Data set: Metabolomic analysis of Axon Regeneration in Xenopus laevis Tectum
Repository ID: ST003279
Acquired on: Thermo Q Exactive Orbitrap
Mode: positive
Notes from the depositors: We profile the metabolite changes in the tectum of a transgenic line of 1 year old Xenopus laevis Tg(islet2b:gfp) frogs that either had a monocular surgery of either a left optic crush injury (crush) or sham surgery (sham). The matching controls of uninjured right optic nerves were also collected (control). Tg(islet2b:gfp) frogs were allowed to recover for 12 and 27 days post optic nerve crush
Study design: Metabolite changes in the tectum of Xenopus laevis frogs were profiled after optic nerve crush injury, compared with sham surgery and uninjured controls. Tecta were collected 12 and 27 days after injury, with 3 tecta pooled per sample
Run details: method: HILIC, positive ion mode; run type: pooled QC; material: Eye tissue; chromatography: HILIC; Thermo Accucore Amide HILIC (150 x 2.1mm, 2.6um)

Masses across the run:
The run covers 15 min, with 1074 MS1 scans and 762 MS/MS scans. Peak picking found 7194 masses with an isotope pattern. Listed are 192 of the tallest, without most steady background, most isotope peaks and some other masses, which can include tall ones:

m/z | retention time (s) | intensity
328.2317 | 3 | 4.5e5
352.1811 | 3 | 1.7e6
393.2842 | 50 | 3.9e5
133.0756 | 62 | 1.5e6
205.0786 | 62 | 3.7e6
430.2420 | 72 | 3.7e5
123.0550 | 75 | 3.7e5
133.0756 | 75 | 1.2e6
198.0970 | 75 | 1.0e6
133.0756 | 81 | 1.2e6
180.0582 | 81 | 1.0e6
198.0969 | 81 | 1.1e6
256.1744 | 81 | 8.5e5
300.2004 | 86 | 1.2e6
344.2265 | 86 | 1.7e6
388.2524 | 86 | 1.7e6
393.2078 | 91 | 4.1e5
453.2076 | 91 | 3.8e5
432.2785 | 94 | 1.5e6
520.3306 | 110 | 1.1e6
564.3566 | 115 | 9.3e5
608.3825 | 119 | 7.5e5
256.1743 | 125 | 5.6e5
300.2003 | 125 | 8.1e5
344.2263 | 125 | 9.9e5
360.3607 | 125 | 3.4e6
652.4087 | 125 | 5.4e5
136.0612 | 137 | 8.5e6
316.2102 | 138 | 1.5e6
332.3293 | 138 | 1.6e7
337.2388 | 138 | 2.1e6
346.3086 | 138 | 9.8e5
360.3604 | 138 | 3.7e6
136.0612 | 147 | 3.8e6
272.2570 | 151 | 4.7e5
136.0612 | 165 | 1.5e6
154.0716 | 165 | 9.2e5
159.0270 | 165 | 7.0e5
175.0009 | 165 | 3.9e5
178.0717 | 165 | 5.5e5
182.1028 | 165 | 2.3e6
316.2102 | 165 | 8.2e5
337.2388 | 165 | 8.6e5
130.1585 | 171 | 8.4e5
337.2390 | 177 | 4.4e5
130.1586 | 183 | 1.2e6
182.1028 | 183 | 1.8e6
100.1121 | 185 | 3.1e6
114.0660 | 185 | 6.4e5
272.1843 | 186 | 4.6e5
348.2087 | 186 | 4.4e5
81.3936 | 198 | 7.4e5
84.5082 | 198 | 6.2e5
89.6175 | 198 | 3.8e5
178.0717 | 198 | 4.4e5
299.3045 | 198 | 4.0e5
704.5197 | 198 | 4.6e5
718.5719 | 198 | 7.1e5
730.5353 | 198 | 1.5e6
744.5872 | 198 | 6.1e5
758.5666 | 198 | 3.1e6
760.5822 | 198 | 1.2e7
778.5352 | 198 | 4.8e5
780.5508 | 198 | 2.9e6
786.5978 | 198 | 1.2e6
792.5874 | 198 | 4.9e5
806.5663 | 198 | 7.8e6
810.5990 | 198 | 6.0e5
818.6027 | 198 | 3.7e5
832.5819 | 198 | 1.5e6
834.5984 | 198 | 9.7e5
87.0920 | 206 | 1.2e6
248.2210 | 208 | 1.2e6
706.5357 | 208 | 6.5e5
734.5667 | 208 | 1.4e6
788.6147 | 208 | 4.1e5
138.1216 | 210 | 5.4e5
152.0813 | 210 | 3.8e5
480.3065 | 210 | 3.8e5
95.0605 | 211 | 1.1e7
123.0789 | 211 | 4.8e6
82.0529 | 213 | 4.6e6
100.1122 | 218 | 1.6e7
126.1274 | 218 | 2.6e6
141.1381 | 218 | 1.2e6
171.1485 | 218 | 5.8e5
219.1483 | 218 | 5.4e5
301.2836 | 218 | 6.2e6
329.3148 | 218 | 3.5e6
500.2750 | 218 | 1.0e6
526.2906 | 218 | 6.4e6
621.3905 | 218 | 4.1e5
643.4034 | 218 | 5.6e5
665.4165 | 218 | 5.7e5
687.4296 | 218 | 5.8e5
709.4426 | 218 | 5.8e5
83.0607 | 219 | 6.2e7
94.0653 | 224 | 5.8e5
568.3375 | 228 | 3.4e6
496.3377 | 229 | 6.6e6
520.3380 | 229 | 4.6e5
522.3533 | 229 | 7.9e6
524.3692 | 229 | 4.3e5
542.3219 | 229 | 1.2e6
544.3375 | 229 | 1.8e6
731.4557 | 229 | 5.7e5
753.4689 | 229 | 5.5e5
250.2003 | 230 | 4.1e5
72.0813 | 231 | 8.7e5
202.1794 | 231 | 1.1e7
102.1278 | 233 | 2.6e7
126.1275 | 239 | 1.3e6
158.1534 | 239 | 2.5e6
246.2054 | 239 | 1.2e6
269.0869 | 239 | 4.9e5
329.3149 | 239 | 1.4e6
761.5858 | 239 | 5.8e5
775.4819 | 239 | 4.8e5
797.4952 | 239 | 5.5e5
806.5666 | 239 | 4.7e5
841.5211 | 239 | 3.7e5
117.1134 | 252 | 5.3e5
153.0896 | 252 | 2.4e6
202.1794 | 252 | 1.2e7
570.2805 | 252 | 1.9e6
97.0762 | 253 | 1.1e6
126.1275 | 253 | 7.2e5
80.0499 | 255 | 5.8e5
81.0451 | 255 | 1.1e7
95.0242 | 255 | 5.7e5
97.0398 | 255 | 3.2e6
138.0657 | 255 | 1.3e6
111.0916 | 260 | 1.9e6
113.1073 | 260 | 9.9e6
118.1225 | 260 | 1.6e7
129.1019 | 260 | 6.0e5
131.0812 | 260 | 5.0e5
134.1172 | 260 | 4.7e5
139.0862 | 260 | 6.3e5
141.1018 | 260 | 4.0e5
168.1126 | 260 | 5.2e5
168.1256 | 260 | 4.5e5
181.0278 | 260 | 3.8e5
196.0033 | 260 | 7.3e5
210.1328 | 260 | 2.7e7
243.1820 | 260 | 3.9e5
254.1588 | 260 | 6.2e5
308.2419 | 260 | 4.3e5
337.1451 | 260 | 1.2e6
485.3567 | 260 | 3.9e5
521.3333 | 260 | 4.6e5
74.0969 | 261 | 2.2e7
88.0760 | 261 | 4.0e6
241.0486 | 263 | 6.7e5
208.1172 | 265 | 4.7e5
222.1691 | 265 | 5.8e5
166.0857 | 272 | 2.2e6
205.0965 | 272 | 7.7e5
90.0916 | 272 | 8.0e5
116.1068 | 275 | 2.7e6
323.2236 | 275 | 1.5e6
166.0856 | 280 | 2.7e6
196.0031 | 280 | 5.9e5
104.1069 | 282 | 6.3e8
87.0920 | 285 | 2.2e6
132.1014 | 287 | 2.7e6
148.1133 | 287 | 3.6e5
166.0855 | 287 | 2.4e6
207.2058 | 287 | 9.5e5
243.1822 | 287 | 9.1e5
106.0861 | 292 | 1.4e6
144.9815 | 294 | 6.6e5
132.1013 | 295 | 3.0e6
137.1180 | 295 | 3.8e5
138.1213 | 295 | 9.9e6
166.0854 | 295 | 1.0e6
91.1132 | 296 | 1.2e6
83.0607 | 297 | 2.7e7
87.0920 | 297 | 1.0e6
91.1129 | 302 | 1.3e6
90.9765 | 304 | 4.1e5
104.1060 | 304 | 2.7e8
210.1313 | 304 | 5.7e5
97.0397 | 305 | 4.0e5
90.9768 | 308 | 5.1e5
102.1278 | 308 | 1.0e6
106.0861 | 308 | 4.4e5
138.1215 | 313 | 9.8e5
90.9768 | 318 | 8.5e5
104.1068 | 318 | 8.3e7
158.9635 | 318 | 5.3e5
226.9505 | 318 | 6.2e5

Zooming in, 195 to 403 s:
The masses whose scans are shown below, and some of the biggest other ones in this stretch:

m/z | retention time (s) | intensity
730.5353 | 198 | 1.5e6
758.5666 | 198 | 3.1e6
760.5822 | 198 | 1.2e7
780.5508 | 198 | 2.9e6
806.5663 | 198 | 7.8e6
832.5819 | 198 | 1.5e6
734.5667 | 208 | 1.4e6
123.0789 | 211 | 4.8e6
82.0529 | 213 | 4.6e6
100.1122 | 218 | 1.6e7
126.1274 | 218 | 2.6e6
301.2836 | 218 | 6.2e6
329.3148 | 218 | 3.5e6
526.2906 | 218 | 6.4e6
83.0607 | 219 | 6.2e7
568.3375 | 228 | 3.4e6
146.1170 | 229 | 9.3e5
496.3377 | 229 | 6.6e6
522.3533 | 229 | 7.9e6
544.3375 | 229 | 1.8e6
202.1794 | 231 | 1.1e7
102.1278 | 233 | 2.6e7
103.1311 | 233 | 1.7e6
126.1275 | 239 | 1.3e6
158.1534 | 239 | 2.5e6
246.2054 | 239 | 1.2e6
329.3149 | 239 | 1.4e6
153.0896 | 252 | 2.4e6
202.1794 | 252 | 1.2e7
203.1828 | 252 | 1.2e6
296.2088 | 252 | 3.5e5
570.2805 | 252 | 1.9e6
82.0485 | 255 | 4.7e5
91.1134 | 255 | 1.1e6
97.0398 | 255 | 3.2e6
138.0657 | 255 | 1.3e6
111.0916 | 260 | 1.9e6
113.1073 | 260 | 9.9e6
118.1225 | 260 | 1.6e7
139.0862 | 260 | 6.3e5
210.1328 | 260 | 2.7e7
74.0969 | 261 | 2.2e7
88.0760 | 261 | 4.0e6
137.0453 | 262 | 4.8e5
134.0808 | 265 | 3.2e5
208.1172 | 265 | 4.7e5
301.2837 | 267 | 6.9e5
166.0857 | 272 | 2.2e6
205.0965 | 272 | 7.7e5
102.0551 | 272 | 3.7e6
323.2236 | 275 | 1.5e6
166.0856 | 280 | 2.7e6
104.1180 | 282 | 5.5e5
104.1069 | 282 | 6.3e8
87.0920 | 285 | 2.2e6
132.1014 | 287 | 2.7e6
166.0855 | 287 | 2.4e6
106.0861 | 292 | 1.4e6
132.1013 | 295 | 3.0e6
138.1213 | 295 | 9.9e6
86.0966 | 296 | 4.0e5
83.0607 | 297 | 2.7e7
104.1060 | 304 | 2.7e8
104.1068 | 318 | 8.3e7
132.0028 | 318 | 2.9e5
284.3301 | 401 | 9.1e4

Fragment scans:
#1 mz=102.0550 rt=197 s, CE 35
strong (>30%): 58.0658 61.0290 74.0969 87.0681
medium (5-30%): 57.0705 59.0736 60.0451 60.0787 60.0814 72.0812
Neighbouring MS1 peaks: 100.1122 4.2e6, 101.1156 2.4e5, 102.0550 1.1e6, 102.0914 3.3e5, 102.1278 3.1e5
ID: Mass differences fit C2H2O to 60.0451, CO2 to 58.0658. No confident formula. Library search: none.

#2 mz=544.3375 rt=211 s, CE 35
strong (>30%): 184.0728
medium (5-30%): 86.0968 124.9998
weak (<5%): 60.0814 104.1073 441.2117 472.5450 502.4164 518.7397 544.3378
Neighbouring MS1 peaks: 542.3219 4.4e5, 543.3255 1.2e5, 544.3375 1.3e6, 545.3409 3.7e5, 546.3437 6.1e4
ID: A weak lead: LPC 20:4, C28H50NO7P, [M+H]+.
Assigned peaks:
  86.0968 C5H12N+
  124.9998 C2H6O4P+
  184.0728 C5H15NO4P+
  544.3378 C28H51NO7P+ (precursor)

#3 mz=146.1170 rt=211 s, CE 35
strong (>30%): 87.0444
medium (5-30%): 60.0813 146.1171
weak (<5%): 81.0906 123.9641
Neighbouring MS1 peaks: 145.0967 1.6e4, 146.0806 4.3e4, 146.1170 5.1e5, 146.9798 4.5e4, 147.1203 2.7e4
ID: Tentatively Acetylcholine, CC(=O)OCC[N+](C)(C)C (C7H16NO2, [M]+). Class: Organonitrogen compounds.
Structure candidates for C7H16NO2 [M]+, most likely first:
  Acetylcholine, CC(=O)OCC[N+](C)(C)C 0.52
  Deoxycarnitine, C[N+](C)(C)CCCC(=O)O 0.05
  none of these 0.43
Assigned peaks:
  60.0813 C3H10N+ (loss of C4H6O2)
  87.0444 C4H7O2+ (loss of C3H9N)
  146.1171 C7H16NO2+ (precursor)

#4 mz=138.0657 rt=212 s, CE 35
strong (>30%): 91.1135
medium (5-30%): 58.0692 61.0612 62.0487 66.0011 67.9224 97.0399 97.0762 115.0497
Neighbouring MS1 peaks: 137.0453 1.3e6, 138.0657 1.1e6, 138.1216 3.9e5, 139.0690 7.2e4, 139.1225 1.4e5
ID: Small ions: 97.0399 C4H5N2O+. No confident formula. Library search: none.

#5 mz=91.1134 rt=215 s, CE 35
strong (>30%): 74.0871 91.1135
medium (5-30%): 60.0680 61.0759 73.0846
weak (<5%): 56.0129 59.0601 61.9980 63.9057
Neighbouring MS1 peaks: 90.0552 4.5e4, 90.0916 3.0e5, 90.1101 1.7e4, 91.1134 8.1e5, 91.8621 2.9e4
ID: Mass differences fit NH3 to 74.0871. No confident formula. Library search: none.

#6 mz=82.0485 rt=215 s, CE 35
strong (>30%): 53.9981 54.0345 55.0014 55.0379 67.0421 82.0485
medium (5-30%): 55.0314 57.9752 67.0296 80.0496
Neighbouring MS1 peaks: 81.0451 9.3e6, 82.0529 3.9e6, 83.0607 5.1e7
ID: Mass differences fit HCN to 55.0379. No confident formula. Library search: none. The spectrum may be mixed.

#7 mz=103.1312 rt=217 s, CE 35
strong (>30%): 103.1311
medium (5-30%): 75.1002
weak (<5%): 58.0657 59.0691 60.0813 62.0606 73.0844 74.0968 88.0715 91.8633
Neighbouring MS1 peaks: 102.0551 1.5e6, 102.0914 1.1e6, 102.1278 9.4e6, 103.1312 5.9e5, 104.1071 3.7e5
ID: Mass differences fit C2H4 to 75.1002. No confident formula. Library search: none.

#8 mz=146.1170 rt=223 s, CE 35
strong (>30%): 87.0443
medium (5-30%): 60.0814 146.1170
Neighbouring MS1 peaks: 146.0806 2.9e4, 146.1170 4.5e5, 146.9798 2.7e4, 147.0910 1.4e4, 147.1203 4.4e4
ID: Tentatively Deoxycarnitine, C[N+](C)(C)CCCC(=O)O (C7H16NO2, [M]+).
Structure candidates for C7H16NO2 [M]+, most likely first:
  Deoxycarnitine, C[N+](C)(C)CCCC(=O)O 0.66
  Acetylcholine, CC(=O)OCC[N+](C)(C)C 0.16
  none of these 0.18
Assigned peaks:
  60.0814 C3H10N+ (loss of C4H6O2)
  87.0443 C4H7O2+ (loss of C3H9N)
  146.1170 C7H16NO2+ (precursor)

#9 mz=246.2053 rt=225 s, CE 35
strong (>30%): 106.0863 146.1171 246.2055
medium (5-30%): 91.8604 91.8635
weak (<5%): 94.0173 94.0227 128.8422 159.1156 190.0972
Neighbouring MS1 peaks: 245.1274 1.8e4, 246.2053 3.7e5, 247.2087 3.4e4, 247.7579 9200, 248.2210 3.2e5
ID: Likely formula C13H27NO3 ([M+H]+, ion C13H28NO3+). This scan alone may not settle the call.
Structure candidates for C13H27NO3 [M+H]+, most likely first:
  CC1(C)CC(O)CC(C)(C)N1CCOCCO (in silico) 0.16
  CC1(C)CC(OCCO)CC(C)(C)N1CCO 0.04
  CC(C)(O)CON1C(C)(C)CC(O)CC1(C)C 0.03
  none of these 0.77
Assigned peaks:
  106.0863 C4H12NO2+ (loss of C9H16O)
  146.1171 C7H16NO2+ (loss of C6H12O)
  246.2055 C13H28NO3+ (precursor)

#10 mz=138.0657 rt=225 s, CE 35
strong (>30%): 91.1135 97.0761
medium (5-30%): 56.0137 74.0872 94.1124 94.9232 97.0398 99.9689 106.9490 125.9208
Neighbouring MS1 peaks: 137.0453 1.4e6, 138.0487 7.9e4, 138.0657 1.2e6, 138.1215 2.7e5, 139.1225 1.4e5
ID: Ion formula probably C6H8N3O+. This spectrum alone may not be enough to confirm it. Some main peaks are unassigned, so the spectrum may be mixed.

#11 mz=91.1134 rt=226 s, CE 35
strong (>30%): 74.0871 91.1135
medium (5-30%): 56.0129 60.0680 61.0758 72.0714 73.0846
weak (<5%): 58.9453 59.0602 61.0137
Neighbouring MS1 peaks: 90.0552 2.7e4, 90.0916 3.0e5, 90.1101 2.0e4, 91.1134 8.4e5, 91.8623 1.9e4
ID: Mass differences fit NH3 to 74.0871. No confident formula. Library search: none.

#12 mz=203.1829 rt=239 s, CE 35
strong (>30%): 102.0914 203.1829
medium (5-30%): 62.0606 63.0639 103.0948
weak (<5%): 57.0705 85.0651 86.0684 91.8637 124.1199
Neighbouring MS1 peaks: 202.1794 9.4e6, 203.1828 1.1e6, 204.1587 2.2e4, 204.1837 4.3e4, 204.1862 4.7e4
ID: No confident formula. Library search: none.

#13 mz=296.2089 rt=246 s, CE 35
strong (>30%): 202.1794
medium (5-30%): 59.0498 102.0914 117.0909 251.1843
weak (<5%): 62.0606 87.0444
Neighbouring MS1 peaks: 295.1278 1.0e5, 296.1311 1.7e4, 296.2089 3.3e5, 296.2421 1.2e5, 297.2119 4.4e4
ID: Small ions: 117.0909 C6H13O2+, 102.0914 C5H12NO+. No confident formula. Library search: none.

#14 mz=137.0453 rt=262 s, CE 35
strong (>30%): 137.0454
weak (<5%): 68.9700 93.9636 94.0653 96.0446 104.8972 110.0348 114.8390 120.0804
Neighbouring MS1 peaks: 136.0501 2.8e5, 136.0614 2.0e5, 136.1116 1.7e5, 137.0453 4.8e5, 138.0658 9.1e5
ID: Ion formula probably C5H5N4O+. This spectrum alone may not be enough to confirm it.

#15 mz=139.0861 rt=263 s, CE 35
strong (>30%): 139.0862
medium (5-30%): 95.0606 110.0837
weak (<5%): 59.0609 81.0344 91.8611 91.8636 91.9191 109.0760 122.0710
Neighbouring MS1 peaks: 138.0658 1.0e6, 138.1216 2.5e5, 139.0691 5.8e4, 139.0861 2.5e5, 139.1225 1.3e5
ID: Ion formula probably C7H11N2O+.
Assigned peaks:
  59.0609 C2H7N2+ (loss of C5H4O)
  95.0606 C5H7N2+ (loss of C2H4O)
  109.0760 C6H9N2+ (loss of CH2O)
  139.0862 C7H11N2O+ (precursor)

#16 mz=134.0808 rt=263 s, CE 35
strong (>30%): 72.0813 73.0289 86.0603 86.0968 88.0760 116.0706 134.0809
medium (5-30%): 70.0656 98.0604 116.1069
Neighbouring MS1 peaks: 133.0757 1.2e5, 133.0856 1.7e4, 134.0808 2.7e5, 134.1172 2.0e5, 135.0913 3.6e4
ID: Likely formula C5H11NO3 ([M+H]+, ion C5H12NO3+). Class: Carboxylic acids and derivatives.
Structure candidates for C5H11NO3 [M+H]+, most likely first:
  N-Lactoyl ethanolamine, CC(O)C(=O)NCCO 0.06
  N,N-Bis(2-hydroxyethyl)formamide, O=CN(CCO)CCO 0.04
  none of these 0.90
Assigned peaks:
  70.0656 C4H8N+ (loss of CH2O2 + H2O)
  72.0813 C4H10N+ (loss of CH2O3)
  73.0289 C3H5O2+ (loss of C2H7NO)
  86.0603 C4H8NO+ (loss of CH4O2)
  88.0760 C4H10NO+ (loss of CH2O2)
  98.0604 C5H8NO+ (loss of 2 H2O)
  116.0706 C5H10NO2+ (loss of H2O)
  134.0809 C5H12NO3+ (precursor)

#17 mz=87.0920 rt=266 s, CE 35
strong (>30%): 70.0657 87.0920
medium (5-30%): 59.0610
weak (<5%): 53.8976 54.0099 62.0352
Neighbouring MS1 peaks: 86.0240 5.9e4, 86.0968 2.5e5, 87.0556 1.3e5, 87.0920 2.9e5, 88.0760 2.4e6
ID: Mass differences fit NH3 to 70.0657, C2H4 to 59.0610. No confident formula. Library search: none.

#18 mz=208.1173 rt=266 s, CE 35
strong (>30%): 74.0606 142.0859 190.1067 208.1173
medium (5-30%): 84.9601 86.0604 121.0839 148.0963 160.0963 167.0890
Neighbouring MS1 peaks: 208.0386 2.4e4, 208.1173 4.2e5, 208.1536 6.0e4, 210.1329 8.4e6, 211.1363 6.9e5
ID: Likely formula C8H17NO5 ([M+H]+, ion C8H18NO5+).
Assigned peaks:
  74.0606 C3H8NO+ (loss of C5H10O4)
  86.0604 C4H8NO+ (loss of C4H10O4)
  142.0859 C7H12NO2+
  148.0963 C6H14NO3+ (loss of C2H4O2)
  160.0963 C7H14NO3+ (loss of CH4O2)
  190.1067 C8H16NO4+ (loss of H2O)
  208.1173 C8H18NO5+ (precursor)

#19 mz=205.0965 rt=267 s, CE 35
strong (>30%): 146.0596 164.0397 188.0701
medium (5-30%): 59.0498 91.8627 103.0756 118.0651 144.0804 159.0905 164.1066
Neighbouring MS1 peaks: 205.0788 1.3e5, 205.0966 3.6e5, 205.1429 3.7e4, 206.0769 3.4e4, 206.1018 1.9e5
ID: Mass differences fit NH3 to 188.0701. Small ions: 146.0596 C9H8NO+, 144.0804 C10H10N+, 118.0651 C8H8N+, 103.0756 C5H11O2+. No confident formula. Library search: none.

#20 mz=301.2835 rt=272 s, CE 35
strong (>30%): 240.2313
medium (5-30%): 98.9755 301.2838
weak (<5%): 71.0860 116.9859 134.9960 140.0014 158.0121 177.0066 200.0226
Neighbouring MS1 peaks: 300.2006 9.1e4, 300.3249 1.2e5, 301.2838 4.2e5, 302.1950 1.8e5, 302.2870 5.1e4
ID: Likely lauramidopropyl dimethylamine oxide, CCCCCCCCCCCC(=O)NCCC[N+](C)(C)[O-] or a close isomer (C17H36N2O2, [M+H]+).
Assigned peaks:
  240.2313 C15H30NO+ (loss of C2H7NO)
  301.2838 C17H37N2O2+ (precursor)

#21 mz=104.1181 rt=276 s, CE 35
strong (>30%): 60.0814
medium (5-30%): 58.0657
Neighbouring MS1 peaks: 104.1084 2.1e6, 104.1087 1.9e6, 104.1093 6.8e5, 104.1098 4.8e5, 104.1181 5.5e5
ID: Ion formula probably C4H14N3+. This ion alone may not settle the call. The spectrum may be mixed.
Assigned peaks:
  58.0657 C3H8N+ (loss of CH6N2)
  60.0814 C3H10N+ (loss of CH4N2)

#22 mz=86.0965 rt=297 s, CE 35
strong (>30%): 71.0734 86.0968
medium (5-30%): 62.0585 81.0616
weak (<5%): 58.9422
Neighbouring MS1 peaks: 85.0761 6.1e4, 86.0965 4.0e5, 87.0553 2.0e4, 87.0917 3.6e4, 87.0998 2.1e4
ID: Ion formula probably C5H12N+.

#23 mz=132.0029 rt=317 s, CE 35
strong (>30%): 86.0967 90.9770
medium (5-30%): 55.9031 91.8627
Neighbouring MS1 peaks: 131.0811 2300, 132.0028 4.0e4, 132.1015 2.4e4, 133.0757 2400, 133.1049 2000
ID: Reads as inorganic or metal-containing ion.

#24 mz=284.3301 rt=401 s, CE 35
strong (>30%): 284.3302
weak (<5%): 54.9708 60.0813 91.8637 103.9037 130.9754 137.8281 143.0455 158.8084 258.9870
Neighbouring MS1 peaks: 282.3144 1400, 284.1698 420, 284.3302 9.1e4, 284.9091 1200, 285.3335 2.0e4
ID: Ion formula probably C19H42N+.

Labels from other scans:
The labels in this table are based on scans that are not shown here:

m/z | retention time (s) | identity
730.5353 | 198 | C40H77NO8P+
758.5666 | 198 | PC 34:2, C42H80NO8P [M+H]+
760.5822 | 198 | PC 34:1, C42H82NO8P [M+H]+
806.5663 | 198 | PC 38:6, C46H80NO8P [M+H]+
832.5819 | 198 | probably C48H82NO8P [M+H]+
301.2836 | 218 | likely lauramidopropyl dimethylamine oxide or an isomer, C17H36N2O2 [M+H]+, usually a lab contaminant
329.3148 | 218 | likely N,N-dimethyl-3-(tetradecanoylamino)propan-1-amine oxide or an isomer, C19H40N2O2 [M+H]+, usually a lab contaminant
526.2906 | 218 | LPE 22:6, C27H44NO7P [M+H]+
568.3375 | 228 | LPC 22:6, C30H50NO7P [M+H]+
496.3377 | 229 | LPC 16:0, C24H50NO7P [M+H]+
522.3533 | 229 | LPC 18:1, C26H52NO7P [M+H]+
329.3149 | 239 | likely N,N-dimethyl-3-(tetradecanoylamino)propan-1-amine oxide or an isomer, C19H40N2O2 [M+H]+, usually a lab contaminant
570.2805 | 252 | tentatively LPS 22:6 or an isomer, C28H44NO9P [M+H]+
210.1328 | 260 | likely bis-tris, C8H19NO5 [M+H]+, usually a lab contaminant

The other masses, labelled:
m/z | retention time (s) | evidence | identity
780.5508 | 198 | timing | probably [M+Na]+ of the molecule that gives 758.5666 (PC 34:2)
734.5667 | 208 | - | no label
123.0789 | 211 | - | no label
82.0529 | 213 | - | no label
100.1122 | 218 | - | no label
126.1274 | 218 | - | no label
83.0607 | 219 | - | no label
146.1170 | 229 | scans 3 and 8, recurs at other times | tentatively Acetylcholine, C7H16NO2 [M]+ (perhaps background, or a peak's tail)
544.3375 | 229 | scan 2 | tentatively LPC 20:4, C28H50NO7P [M+H]+
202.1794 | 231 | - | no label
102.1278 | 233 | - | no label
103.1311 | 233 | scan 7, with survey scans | probably an isotope peak of 102.1278
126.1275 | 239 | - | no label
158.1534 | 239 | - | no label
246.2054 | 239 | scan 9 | probably C13H27NO3 [M+H]+
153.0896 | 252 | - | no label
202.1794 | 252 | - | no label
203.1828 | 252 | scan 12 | no label
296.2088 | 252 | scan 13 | no label
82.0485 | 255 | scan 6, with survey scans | probably an isotope peak of 80.0499
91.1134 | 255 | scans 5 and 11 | no label
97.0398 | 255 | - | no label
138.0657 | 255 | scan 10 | tentatively C6H8N3O+ (the spectrum may be mixed)
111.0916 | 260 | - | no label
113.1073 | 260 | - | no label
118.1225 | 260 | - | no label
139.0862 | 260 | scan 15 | tentatively C7H11N2O+
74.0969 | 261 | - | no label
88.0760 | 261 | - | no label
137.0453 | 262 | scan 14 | tentatively C5H5N4O+
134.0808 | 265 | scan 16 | probably C5H11NO3 [M+H]+
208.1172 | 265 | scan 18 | probably C8H17NO5 [M+H]+
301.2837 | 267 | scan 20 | likely lauramidopropyl dimethylamine oxide or an isomer, C17H36N2O2 [M+H]+, usually a lab contaminant
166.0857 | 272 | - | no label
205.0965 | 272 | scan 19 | no label
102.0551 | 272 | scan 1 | no label
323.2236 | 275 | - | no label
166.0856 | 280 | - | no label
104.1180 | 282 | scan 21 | tentatively C4H14N3+ (the spectrum may be mixed)
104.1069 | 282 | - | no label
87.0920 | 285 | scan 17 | no label
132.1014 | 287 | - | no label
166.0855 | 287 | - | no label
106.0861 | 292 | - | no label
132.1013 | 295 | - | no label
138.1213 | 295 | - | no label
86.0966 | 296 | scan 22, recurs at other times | tentatively C5H12N+ (perhaps background, or a peak's tail)
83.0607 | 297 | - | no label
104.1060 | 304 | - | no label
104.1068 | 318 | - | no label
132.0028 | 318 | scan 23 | probably an inorganic or metal-containing ion
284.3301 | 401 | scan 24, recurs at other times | tentatively C19H42N+ (perhaps background, or a peak's tail)

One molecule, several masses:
- At 198 s, 2 masses probably come from one molecule, PC 34:2 (C42H80NO8P): 758.5666 [M+H]+ and 780.5508 [M+Na]+.